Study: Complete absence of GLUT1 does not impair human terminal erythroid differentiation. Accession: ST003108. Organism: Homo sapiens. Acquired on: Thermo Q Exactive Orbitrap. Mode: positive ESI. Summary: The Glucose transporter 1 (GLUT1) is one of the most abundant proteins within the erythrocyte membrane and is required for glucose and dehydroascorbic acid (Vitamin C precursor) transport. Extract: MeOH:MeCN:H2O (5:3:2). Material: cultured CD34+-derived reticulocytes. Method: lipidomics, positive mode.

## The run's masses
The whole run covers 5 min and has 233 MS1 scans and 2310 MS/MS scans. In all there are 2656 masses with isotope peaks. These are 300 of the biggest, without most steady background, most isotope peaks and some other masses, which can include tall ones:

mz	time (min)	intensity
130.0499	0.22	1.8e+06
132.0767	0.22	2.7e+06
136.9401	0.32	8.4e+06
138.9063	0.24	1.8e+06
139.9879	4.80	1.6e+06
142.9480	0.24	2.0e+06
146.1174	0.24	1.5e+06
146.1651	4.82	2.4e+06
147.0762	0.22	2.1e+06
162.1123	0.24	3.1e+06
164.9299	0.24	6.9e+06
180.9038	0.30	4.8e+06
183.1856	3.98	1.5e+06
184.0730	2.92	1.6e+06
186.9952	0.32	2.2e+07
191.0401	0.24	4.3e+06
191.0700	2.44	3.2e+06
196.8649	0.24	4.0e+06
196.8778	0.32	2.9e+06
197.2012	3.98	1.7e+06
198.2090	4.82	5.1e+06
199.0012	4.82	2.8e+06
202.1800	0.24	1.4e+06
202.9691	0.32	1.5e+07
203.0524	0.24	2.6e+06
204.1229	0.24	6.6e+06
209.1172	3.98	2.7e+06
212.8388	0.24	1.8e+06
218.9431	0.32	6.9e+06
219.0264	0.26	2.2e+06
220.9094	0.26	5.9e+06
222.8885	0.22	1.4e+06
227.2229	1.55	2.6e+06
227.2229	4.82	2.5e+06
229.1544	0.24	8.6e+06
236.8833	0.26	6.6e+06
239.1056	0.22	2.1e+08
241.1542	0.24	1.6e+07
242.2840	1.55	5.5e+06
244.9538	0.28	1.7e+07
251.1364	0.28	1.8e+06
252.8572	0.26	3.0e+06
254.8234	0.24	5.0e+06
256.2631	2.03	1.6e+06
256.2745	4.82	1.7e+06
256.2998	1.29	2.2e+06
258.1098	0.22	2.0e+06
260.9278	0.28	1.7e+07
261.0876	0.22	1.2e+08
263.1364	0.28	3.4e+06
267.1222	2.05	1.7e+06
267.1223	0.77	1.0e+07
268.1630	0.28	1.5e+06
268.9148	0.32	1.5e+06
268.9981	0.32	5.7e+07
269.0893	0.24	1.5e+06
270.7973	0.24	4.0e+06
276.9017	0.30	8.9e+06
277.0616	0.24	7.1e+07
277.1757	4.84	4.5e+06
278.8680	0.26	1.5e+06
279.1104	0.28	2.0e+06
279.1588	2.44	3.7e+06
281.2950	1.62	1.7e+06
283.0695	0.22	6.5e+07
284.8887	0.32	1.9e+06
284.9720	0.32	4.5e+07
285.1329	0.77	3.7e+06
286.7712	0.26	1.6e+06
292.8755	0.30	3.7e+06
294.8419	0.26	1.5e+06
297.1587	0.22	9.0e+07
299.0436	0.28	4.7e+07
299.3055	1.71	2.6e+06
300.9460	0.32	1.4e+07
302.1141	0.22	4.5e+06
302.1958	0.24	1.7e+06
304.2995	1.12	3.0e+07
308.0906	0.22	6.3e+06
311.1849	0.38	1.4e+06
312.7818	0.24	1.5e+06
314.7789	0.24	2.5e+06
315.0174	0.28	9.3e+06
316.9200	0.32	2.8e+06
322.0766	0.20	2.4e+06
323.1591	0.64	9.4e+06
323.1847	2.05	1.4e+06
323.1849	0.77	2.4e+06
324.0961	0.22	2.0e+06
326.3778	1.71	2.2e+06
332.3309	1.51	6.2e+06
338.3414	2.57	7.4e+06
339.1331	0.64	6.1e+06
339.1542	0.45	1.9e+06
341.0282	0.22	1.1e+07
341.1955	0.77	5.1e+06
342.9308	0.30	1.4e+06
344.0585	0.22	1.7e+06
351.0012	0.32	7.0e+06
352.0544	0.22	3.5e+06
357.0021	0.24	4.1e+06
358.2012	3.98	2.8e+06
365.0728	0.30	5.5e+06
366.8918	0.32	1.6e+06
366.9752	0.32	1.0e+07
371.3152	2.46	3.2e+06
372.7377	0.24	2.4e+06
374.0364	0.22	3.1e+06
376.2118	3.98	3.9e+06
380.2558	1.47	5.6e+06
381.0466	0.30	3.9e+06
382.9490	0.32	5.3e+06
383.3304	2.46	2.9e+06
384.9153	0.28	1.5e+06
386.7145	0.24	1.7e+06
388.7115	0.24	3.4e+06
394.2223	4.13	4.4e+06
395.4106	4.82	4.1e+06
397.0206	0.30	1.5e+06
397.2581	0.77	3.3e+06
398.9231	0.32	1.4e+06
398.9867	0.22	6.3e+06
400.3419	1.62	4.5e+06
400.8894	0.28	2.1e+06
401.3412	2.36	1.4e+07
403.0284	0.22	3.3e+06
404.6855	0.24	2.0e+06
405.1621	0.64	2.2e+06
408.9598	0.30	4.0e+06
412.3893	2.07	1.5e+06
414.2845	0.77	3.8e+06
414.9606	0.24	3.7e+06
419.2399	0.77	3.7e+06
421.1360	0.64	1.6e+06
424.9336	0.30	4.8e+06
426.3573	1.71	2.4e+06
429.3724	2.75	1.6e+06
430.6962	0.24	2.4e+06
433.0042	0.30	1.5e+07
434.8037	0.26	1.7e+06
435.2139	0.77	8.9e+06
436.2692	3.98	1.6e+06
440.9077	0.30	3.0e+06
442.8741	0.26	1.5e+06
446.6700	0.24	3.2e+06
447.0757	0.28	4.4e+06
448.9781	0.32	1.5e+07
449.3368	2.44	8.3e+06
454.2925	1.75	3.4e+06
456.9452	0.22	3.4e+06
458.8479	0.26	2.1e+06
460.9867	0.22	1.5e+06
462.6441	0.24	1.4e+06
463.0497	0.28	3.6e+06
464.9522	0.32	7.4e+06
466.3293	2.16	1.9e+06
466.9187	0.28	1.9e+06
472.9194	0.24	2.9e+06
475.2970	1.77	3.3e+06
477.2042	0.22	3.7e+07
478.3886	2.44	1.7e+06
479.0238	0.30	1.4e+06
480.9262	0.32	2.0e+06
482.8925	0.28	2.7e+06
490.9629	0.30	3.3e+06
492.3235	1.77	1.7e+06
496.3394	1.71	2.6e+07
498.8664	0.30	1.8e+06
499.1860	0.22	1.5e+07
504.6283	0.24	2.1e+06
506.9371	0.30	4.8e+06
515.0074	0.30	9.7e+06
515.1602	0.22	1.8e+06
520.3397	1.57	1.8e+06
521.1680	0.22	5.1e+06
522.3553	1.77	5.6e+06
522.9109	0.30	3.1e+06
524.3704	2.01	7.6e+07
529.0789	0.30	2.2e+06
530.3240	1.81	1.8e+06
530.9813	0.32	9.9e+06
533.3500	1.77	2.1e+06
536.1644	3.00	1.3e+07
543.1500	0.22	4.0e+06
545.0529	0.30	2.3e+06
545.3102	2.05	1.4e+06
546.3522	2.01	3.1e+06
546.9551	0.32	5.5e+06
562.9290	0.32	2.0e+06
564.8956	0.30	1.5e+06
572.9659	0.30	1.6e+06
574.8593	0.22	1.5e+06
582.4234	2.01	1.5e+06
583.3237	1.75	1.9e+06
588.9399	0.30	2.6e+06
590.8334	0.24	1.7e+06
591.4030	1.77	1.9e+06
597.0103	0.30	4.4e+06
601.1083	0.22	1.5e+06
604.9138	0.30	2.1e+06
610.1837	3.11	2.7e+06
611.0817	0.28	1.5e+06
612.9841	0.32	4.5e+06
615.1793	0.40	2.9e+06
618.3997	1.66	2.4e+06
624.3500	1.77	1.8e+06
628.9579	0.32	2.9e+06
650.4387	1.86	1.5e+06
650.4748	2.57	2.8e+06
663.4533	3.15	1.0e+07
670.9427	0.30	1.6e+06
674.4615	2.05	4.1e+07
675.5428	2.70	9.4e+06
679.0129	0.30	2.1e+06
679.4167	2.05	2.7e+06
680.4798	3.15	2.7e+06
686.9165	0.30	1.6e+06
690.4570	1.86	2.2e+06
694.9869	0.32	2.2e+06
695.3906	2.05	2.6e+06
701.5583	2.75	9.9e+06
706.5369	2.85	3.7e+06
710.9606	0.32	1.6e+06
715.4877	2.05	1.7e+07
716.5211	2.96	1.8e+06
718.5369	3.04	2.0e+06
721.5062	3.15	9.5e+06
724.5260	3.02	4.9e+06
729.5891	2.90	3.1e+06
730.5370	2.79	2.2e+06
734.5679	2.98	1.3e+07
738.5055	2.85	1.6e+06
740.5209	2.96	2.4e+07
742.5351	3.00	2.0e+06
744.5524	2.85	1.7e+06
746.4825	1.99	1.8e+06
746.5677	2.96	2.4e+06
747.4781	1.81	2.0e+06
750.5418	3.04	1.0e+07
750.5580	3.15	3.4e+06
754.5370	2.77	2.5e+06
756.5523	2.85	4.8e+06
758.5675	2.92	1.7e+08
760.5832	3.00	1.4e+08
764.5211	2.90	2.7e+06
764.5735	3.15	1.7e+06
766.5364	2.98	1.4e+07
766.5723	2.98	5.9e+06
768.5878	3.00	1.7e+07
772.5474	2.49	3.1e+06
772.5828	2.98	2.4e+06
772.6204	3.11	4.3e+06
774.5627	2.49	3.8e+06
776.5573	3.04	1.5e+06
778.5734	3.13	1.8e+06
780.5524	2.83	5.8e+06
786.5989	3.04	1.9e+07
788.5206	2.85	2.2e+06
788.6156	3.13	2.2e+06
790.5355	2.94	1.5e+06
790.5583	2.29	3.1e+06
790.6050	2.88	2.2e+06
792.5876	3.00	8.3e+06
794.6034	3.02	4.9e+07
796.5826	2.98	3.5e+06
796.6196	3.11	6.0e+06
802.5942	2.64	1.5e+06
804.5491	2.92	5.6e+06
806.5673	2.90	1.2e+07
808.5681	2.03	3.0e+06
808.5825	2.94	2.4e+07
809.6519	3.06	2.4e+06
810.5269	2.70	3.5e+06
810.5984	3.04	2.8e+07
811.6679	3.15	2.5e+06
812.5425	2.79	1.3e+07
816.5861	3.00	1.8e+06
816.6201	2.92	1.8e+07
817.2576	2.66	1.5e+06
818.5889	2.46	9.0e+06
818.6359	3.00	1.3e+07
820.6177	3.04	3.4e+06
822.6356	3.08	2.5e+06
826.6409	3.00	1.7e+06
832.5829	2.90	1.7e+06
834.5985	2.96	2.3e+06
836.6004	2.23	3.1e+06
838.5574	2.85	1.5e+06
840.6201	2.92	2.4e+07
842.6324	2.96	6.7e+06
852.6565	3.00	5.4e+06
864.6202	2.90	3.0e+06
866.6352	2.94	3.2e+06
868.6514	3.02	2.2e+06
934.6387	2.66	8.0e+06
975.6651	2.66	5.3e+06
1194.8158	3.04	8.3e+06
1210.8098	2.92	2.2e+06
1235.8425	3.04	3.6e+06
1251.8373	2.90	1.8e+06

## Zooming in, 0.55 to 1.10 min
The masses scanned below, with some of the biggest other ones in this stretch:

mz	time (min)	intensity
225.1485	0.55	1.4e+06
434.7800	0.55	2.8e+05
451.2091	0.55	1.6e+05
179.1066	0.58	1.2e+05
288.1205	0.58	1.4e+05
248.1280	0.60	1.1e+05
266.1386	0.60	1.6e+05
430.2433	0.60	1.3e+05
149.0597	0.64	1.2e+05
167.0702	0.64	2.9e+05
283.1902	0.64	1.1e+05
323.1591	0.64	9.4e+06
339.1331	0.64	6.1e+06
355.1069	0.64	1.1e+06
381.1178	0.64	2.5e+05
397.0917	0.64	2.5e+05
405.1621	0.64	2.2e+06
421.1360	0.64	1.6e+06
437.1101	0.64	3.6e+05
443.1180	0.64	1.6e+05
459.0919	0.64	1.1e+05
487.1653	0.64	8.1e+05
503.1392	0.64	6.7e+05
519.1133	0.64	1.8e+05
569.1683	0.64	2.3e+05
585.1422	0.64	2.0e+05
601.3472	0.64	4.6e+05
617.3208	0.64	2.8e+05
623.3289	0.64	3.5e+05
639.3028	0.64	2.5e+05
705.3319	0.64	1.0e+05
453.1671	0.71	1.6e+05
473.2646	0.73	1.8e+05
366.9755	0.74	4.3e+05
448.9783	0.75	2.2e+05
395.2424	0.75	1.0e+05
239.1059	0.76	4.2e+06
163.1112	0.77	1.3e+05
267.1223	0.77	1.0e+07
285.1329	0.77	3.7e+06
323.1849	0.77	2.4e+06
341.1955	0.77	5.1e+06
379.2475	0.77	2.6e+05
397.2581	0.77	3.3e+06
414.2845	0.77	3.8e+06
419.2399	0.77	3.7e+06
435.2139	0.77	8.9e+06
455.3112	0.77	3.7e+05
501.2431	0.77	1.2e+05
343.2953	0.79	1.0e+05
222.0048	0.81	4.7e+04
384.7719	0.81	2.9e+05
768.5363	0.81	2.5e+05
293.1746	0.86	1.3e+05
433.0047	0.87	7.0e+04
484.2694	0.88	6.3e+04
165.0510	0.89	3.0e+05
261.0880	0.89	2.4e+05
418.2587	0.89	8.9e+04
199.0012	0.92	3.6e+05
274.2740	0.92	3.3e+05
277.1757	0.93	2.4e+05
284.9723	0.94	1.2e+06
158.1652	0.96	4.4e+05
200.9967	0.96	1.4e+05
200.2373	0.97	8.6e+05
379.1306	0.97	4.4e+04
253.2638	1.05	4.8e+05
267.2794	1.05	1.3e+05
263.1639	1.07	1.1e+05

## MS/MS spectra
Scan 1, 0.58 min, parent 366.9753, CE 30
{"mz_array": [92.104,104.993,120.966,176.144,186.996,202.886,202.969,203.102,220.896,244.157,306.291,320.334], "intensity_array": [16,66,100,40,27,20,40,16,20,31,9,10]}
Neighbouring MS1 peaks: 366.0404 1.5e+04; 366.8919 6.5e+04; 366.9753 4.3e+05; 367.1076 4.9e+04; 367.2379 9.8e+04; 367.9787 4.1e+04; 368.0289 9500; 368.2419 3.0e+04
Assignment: Probably not a sample metabolite as such: salt cluster ion, C6H12O10PNa4+. Estimated probability 0.93.

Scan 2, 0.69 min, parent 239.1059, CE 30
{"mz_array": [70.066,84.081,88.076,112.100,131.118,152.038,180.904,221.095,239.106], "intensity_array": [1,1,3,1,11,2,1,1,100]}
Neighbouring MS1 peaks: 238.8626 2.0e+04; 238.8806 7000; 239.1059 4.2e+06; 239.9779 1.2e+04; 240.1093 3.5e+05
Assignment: Tentative: 4-(2-Hydroxyethyl)-1-piperazineethanesulfonic acid (C8H18N2O4S, [M+H]+), O=S(=O)([O-])CCN1CC[NH+](CCO)CC1, or a close isomer.
Peak formulas, by exact mass:
  70.066: C4H8N+
  84.081: C5H10N+
  88.076: C4H10NO+
  131.118: C6H15N2O+
  152.038: C4H10NO3S+ (loss of C4H9NO)
  239.106: C8H19N2O4S+ precursor

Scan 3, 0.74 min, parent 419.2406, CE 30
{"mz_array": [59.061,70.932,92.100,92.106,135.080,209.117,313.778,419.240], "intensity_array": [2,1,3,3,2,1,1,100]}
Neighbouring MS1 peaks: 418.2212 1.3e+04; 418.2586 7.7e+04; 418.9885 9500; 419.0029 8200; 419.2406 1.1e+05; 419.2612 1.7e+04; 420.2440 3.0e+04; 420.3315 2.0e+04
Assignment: Composition C22H36NaO6+; not identified further. Another ion of the same compound would help confirm this.

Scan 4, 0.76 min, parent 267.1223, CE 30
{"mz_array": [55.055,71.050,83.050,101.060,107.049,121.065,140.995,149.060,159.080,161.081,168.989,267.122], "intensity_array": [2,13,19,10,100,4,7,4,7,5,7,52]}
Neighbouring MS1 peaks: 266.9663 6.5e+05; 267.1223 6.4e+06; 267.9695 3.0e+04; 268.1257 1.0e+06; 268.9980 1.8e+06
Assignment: Composition C14H19O5+; not identified further. Estimated probability 0.99.
Peak formulas, by exact mass:
  71.050: C4H7O+
  83.050: C5H7O+
  101.060: C5H9O2+
  107.049: C7H7O+
  159.080: C11H11O+
  161.081: C7H13O4+
  267.122: C14H19O5+ precursor

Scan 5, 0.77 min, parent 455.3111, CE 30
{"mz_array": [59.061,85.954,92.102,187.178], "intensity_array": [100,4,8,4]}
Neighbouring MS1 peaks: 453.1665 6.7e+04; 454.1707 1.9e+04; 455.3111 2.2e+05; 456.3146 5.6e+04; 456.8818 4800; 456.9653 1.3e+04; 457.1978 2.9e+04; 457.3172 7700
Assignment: Composition C24H43N2O6+; not identified further. Another ion of the same compound would help confirm this. Estimated probability 0.97.
Peak formulas, by exact mass:
  59.061: C2H7N2+

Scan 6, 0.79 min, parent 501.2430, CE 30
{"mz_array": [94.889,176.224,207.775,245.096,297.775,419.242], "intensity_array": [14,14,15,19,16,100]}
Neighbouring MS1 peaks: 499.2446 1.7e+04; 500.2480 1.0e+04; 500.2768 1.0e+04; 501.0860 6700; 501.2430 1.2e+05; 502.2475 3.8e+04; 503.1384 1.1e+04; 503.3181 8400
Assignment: Tentative formulas, best first: C30H36F3OS+ 0.17.

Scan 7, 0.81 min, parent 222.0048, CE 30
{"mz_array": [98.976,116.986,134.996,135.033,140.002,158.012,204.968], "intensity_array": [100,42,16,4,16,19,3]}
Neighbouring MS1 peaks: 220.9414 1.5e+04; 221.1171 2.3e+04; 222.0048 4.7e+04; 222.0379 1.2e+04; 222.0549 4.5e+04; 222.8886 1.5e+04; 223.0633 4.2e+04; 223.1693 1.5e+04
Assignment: Probably not a sample metabolite as such: calcium adduct ion, CaC5H10O7+. Estimated probability 0.91. The spectrum may be mixed.

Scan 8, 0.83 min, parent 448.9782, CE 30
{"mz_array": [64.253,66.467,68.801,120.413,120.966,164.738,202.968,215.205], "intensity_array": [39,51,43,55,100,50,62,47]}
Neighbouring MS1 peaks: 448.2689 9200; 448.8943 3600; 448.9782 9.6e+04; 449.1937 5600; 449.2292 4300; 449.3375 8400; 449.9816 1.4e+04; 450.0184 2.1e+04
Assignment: Likely inorganic or metal-containing ion. This scan alone may not settle the call. Estimated probability 0.78.

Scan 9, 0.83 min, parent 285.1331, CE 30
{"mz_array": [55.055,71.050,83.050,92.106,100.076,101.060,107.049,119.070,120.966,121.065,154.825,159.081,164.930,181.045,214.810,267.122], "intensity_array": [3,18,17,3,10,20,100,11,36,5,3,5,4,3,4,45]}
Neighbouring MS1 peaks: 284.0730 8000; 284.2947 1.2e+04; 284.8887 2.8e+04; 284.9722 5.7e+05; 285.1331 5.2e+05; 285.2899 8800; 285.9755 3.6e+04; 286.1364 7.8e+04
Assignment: Likely formula C14H20O6 ([M+H]+, ion C14H21O6+). Estimated probability 0.97.
Chance of each structure for C14H20O6 [M+H]+:
  O=C(CCc1ccc(O)cc1)OCC(CO)(CO)CO (in silico), p=18%
  not listed, p=82%
Peak formulas, by exact mass:
  71.050: C4H7O+
  83.050: C5H7O+
  101.060: C5H9O2+
  107.049: C7H7O+
  119.070: C5H11O3+
  121.065: C8H9O+
  159.081: C11H11O+

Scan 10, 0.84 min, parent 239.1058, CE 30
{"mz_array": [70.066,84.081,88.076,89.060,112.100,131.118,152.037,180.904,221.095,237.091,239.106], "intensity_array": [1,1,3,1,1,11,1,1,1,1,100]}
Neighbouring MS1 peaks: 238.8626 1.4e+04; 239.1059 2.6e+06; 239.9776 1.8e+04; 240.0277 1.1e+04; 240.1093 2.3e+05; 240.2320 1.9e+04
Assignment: [M+H]+ of C8H18N2O4S. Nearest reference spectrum 4-(2-Hydroxyethyl)-1-piperazineethanesulfonic acid, O=S(=O)([O-])CCN1CC[NH+](CCO)CC1; the fit is partial, so an isomer is as likely.
Peak formulas, by exact mass:
  70.066: C4H8N+
  84.081: C5H10N+
  88.076: C4H10NO+
  131.118: C6H15N2O+
  152.037: C4H10NO3S+ (loss of C4H9NO)
  239.106: C8H19N2O4S+ precursor

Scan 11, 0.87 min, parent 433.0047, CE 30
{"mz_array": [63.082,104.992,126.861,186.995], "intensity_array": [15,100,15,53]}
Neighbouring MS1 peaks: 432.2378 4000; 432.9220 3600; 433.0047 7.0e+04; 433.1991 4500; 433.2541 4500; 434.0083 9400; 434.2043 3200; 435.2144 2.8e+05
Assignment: Probably not a sample metabolite as such: salt cluster ion, C10H15O10Na6+. This scan alone may not settle the call. Estimated probability 0.85.

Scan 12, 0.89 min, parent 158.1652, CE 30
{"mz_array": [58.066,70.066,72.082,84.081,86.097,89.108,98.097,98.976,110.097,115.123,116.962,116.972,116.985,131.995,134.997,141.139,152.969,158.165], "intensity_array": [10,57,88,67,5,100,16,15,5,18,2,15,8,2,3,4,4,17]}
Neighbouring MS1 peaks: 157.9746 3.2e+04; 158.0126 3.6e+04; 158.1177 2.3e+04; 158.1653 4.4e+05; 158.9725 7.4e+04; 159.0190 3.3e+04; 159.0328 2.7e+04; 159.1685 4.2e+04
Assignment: Likely formula C8H19N3 ([M+H]+, ion C8H20N3+). Estimated probability 0.95.
Chance of each structure for C8H19N3 [M+H]+:
  NCC=CCNCCCCN (in silico), p=15%
  CNCCCNCC=CCN (in silico), p=3%
  not listed, p=82%
Peak formulas, by exact mass:
  58.066: C3H8N+
  70.066: C4H8N+ (loss of C4H12N2)
  72.082: C4H10N+ (loss of C4H10N2)
  84.081: C5H10N+ (loss of C3H10N2)
  86.097: C5H12N+ (loss of C3H8N2)
  89.108: C4H13N2+ (loss of C4H7N)
  98.097: C6H12N+ (loss of C2H8N2)
  115.123: C6H15N2+ (loss of C2H5N)
  141.139: C8H17N2+ (loss of NH3)
  158.165: C8H20N3+ precursor

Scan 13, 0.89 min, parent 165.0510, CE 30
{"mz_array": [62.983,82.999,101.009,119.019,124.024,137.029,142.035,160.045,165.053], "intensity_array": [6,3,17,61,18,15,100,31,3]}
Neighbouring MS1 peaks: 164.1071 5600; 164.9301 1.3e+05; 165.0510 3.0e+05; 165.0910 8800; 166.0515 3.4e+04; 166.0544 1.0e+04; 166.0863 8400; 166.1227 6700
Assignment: Probably not a sample metabolite as such: magnesium adduct ion, MgC6H9N2O2+. Estimated probability 0.94.

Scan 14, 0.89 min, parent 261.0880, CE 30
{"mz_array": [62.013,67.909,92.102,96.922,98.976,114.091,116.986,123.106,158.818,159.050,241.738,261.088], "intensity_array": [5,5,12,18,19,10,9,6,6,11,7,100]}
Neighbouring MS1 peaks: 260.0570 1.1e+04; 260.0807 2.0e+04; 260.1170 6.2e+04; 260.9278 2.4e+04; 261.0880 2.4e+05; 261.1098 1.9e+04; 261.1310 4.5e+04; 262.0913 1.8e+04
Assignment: C8H18N2O4S, seen as [M+Na]+; assigned to 4-(2-Hydroxyethyl)-1-piperazineethanesulfonic acid, O=S(=O)(O)CCN1CCN(CCO)CC1. Another ion of the same compound would help confirm this. Estimated probability 0.91.
Peak formulas, by exact mass:
  98.976: H3O4S+
  114.091: C6H12NO+
  261.088: C8H18N2NaO4S+ precursor

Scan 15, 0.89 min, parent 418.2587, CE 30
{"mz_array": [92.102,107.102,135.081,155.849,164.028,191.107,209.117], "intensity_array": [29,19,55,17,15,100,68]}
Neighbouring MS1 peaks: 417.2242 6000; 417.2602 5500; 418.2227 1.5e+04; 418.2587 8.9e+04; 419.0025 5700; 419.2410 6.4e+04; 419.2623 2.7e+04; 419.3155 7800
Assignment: Likely formula C24H32O5 ([M+NH4]+, ion C24H36NO5+). Estimated probability 0.95.
Chance of each structure for C24H32O5 [M+NH4]+:
  CCCOCC(O)COc1ccc(C(C)(C)c2ccc(OCC3CO3)cc2)cc1, p=27%
  CC(C)OCC(O)COc1ccc(C(C)(C)c2ccc(OCC3CO3)cc2)cc1 (in silico), p=16%
  not listed, p=57%
Peak formulas, by exact mass:
  135.081: C9H11O+
  191.107: C12H15O2+
  209.117: C12H17O3+

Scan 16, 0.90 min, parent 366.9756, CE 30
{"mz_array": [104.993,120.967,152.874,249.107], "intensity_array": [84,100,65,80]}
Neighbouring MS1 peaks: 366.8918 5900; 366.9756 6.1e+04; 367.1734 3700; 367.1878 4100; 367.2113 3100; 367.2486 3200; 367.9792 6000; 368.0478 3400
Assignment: Probably not a sample metabolite as such: salt cluster ion, C6H12O10PNa4+. This scan alone may not settle the call. Estimated probability 0.84.

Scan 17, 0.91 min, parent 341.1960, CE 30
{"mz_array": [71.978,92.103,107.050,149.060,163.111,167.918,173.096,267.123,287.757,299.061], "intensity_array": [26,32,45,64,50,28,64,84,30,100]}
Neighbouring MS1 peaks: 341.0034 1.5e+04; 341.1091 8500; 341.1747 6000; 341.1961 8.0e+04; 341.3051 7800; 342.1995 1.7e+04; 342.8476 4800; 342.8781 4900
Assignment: Likely formula C18H28O6 ([M+H]+, ion C18H29O6+). This scan alone may not settle the call. Estimated probability 0.93.
Chance of each structure for C18H28O6 [M+H]+:
  CC(C)(C)c1cc(CCC(=O)OCC(CO)(CO)CO)ccc1O (in silico), p=19%
  not listed, p=81%
Peak formulas, by exact mass:
  107.050: C7H7O+
  149.060: C9H9O2+
  163.111: C11H15O+
  173.096: C12H13O+
  267.123: C14H19O5+ (loss of C4H10O)

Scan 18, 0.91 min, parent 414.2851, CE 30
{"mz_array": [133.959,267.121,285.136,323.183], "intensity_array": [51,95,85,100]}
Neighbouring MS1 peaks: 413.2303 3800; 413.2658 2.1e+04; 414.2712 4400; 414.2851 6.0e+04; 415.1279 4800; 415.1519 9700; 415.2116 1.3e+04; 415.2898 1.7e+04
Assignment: Elutes with scan 3, and the two masses fit one molecule, C22H36O6, as [M+Na]+ there and [M+NH4]+ here. So this ion is probably C22H40NO6+.

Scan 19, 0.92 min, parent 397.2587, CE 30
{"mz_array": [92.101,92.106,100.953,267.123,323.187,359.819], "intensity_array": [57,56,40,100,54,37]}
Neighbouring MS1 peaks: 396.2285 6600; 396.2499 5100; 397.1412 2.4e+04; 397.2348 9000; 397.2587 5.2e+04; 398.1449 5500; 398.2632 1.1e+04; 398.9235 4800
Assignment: Appears at about the same time as scan 3, and the two masses fit one molecule, C22H36O6, as [M+Na]+ there and [M+H]+ here. The ion is then C22H37O6+.

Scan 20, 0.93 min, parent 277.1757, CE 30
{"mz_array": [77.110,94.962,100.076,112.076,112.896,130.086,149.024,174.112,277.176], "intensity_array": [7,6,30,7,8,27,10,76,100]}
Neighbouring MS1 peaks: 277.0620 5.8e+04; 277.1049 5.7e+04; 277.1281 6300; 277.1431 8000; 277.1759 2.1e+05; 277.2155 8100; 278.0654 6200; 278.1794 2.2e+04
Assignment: Tentative composition C12H25N2O5+. Estimated probability 0.81.
Peak formulas, by exact mass:
  100.076: C5H10NO+
  112.076: C6H10NO+
  130.086: C6H12NO2+
  149.024: C8H5O3+
  174.112: C8H16NO3+
  277.176: C12H25N2O5+ precursor

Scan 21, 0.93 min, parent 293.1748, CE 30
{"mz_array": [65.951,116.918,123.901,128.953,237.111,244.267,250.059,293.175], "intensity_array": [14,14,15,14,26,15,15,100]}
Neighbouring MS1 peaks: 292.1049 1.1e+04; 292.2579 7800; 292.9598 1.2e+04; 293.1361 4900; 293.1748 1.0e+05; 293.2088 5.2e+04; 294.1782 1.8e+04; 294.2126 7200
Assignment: Composition C17H25O4+; not identified further. This scan alone may not settle the call.

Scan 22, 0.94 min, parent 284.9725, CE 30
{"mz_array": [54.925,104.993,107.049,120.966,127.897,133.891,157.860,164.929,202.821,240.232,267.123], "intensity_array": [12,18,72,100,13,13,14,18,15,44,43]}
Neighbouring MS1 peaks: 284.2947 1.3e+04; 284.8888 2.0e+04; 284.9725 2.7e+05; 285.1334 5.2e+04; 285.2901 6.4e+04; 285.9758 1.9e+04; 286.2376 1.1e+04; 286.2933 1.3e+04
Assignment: Probably not a sample metabolite as such: salt cluster ion, C6H9O6Na3K+. This scan alone may not settle the call. Estimated probability 0.92.

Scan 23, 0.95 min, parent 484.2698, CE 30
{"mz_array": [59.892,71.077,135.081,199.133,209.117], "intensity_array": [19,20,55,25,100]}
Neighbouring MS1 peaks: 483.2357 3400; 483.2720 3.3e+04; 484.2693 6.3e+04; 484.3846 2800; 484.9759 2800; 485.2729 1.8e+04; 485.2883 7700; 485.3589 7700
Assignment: Tentative composition C28H38NO6+. Another ion of the same compound would help confirm this. Estimated probability 0.51.
Peak formulas, by exact mass:
  135.081: C9H11O+
  199.133: C11H19O3+
  209.117: C12H17O3+

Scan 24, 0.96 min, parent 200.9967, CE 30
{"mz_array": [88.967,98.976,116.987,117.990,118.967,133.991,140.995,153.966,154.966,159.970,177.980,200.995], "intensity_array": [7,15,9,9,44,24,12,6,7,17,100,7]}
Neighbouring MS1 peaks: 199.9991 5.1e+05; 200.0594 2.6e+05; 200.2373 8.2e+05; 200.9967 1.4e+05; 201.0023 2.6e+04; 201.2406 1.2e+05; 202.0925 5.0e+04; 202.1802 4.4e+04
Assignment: Likely inorganic or metal-containing ion. Estimated probability 0.80. The spectrum may be mixed.

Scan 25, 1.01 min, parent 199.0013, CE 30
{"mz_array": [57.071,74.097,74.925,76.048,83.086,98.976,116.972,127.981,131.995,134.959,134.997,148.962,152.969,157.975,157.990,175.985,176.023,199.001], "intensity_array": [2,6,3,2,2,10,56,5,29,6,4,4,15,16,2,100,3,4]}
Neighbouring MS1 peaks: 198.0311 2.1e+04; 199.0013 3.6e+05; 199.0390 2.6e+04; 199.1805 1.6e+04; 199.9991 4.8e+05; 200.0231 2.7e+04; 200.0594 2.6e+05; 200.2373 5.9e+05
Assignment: Likely inorganic or metal-containing ion. Estimated probability 0.80.

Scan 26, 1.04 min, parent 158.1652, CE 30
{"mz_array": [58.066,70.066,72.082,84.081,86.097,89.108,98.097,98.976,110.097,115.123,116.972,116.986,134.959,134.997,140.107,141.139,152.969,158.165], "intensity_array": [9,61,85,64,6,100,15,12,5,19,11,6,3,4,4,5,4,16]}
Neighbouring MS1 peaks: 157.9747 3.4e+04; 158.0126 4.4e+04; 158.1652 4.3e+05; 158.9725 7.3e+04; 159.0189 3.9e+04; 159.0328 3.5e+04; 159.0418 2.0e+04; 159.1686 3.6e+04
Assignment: Likely formula C8H19N3 ([M+H]+, ion C8H20N3+). Estimated probability 0.95.
Chance of each structure for C8H19N3 [M+H]+:
  NCC=CCNCCCCN (in silico), p=15%
  CNCCCNCC=CCN (in silico), p=3%
  not listed, p=82%
Peak formulas, by exact mass:
  58.066: C3H8N+
  70.066: C4H8N+ (loss of C4H12N2)
  72.082: C4H10N+ (loss of C4H10N2)
  84.081: C5H10N+ (loss of C3H10N2)
  86.097: C5H12N+ (loss of C3H8N2)
  89.108: C4H13N2+ (loss of C4H7N)
  98.097: C6H12N+ (loss of C2H8N2)
  115.123: C6H15N2+ (loss of C2H5N)
  141.139: C8H17N2+ (loss of NH3)
  158.165: C8H20N3+ precursor

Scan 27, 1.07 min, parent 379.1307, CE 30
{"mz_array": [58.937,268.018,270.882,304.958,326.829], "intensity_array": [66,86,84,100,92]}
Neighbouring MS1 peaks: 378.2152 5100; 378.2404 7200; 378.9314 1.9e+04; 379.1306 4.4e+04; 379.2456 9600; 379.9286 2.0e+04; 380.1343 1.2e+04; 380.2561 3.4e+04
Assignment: Composition C21H24KO4+; not identified further. Another ion of the same compound would help confirm this. Some main peaks are unassigned, so the spectrum may be mixed.

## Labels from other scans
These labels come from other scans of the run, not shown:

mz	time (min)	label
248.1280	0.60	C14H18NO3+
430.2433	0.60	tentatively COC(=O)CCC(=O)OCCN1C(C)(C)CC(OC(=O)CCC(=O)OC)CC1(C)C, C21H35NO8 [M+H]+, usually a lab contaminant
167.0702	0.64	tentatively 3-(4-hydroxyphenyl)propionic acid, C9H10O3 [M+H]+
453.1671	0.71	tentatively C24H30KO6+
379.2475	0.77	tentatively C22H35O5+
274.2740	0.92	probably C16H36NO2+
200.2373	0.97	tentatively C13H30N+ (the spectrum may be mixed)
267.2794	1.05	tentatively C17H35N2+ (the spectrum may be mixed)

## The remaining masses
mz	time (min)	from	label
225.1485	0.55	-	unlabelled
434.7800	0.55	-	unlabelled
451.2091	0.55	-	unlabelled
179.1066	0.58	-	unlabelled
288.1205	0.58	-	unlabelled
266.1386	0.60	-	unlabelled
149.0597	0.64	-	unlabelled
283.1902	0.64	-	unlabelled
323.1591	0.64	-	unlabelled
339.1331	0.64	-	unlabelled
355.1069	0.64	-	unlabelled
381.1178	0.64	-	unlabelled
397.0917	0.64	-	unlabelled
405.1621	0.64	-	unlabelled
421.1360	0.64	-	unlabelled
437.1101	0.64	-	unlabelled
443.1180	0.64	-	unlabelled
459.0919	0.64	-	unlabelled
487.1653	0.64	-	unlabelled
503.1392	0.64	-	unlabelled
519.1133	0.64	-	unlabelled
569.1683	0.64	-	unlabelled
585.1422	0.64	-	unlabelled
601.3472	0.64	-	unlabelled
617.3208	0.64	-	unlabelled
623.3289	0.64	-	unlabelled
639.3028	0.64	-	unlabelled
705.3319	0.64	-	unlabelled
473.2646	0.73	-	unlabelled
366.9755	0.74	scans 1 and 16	probably a salt cluster ion
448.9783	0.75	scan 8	probably an inorganic or metal-containing ion
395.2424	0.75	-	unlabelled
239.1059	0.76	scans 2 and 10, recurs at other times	tentatively 4-(2-Hydroxyethyl)-1-piperazineethanesulfonic acid or an isomer, C8H18N2O4S [M+H]+, usually a lab contaminant (perhaps background, or a peak's tail)
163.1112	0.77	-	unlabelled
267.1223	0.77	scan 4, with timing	probably [M+H-H2O]+ of the molecule that gives 285.1329 (C14H20O6)
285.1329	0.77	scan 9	probably C14H20O6 [M+H]+
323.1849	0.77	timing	probably [M+H-H2O]+ of the molecule that gives 341.1955 (C18H28O6)
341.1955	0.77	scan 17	probably C18H28O6 [M+H]+
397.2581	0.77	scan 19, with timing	probably [M+H]+ of the molecule that gives 414.2845 (tentatively C22H36O6)
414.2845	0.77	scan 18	tentatively C22H40NO6+ (the spectrum may be mixed), which with 397.2581, 419.2399 and 435.2139 fits [M+NH4]+ of C22H36O6
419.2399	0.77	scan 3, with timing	probably [M+Na]+ of the molecule that gives 414.2845 (tentatively C22H36O6)
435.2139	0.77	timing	probably [M+K]+ of the molecule that gives 414.2845 (tentatively C22H36O6)
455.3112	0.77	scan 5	probably C24H43N2O6+
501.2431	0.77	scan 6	unlabelled
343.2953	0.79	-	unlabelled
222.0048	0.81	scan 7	probably a calcium adduct ion
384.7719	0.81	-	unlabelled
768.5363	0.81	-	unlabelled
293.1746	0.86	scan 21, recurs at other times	probably C17H25O4+ (perhaps background, or a peak's tail)
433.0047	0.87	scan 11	probably a salt cluster ion
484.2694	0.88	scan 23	tentatively C28H38NO6+
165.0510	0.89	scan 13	probably a magnesium adduct ion
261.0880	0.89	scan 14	likely 4-(2-Hydroxyethyl)-1-piperazineethanesulfonic acid, C8H18N2O4S [M+Na]+, usually a lab contaminant
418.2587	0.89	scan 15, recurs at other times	probably C24H32O5 [M+NH4]+ (perhaps background, or a peak's tail)
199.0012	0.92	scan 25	probably an inorganic or metal-containing ion
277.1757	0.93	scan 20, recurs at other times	tentatively C12H25N2O5+ (perhaps background, or a peak's tail)
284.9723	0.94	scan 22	probably a salt cluster ion
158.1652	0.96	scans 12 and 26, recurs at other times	probably C8H19N3 [M+H]+ (perhaps background, or a peak's tail)
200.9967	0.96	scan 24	probably an inorganic or metal-containing ion
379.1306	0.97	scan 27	probably C21H24KO4+ (the spectrum may be mixed)
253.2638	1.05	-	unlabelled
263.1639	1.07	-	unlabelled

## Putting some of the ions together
- At 0.77 min, 2 masses probably come from one molecule, C18H28O6: 341.1955 [M+H]+ and 323.1849 [M+H-H2O]+.
- At 0.77 min, 2 masses probably come from one molecule, C14H20O6: 285.1329 [M+H]+ and 267.1223 [M+H-H2O]+.
- At 0.77 min, 4 masses probably come from one molecule, C22H36O6: 414.2845 [M+NH4]+, 397.2581 [M+H]+, 419.2399 [M+Na]+ and 435.2139 [M+K]+.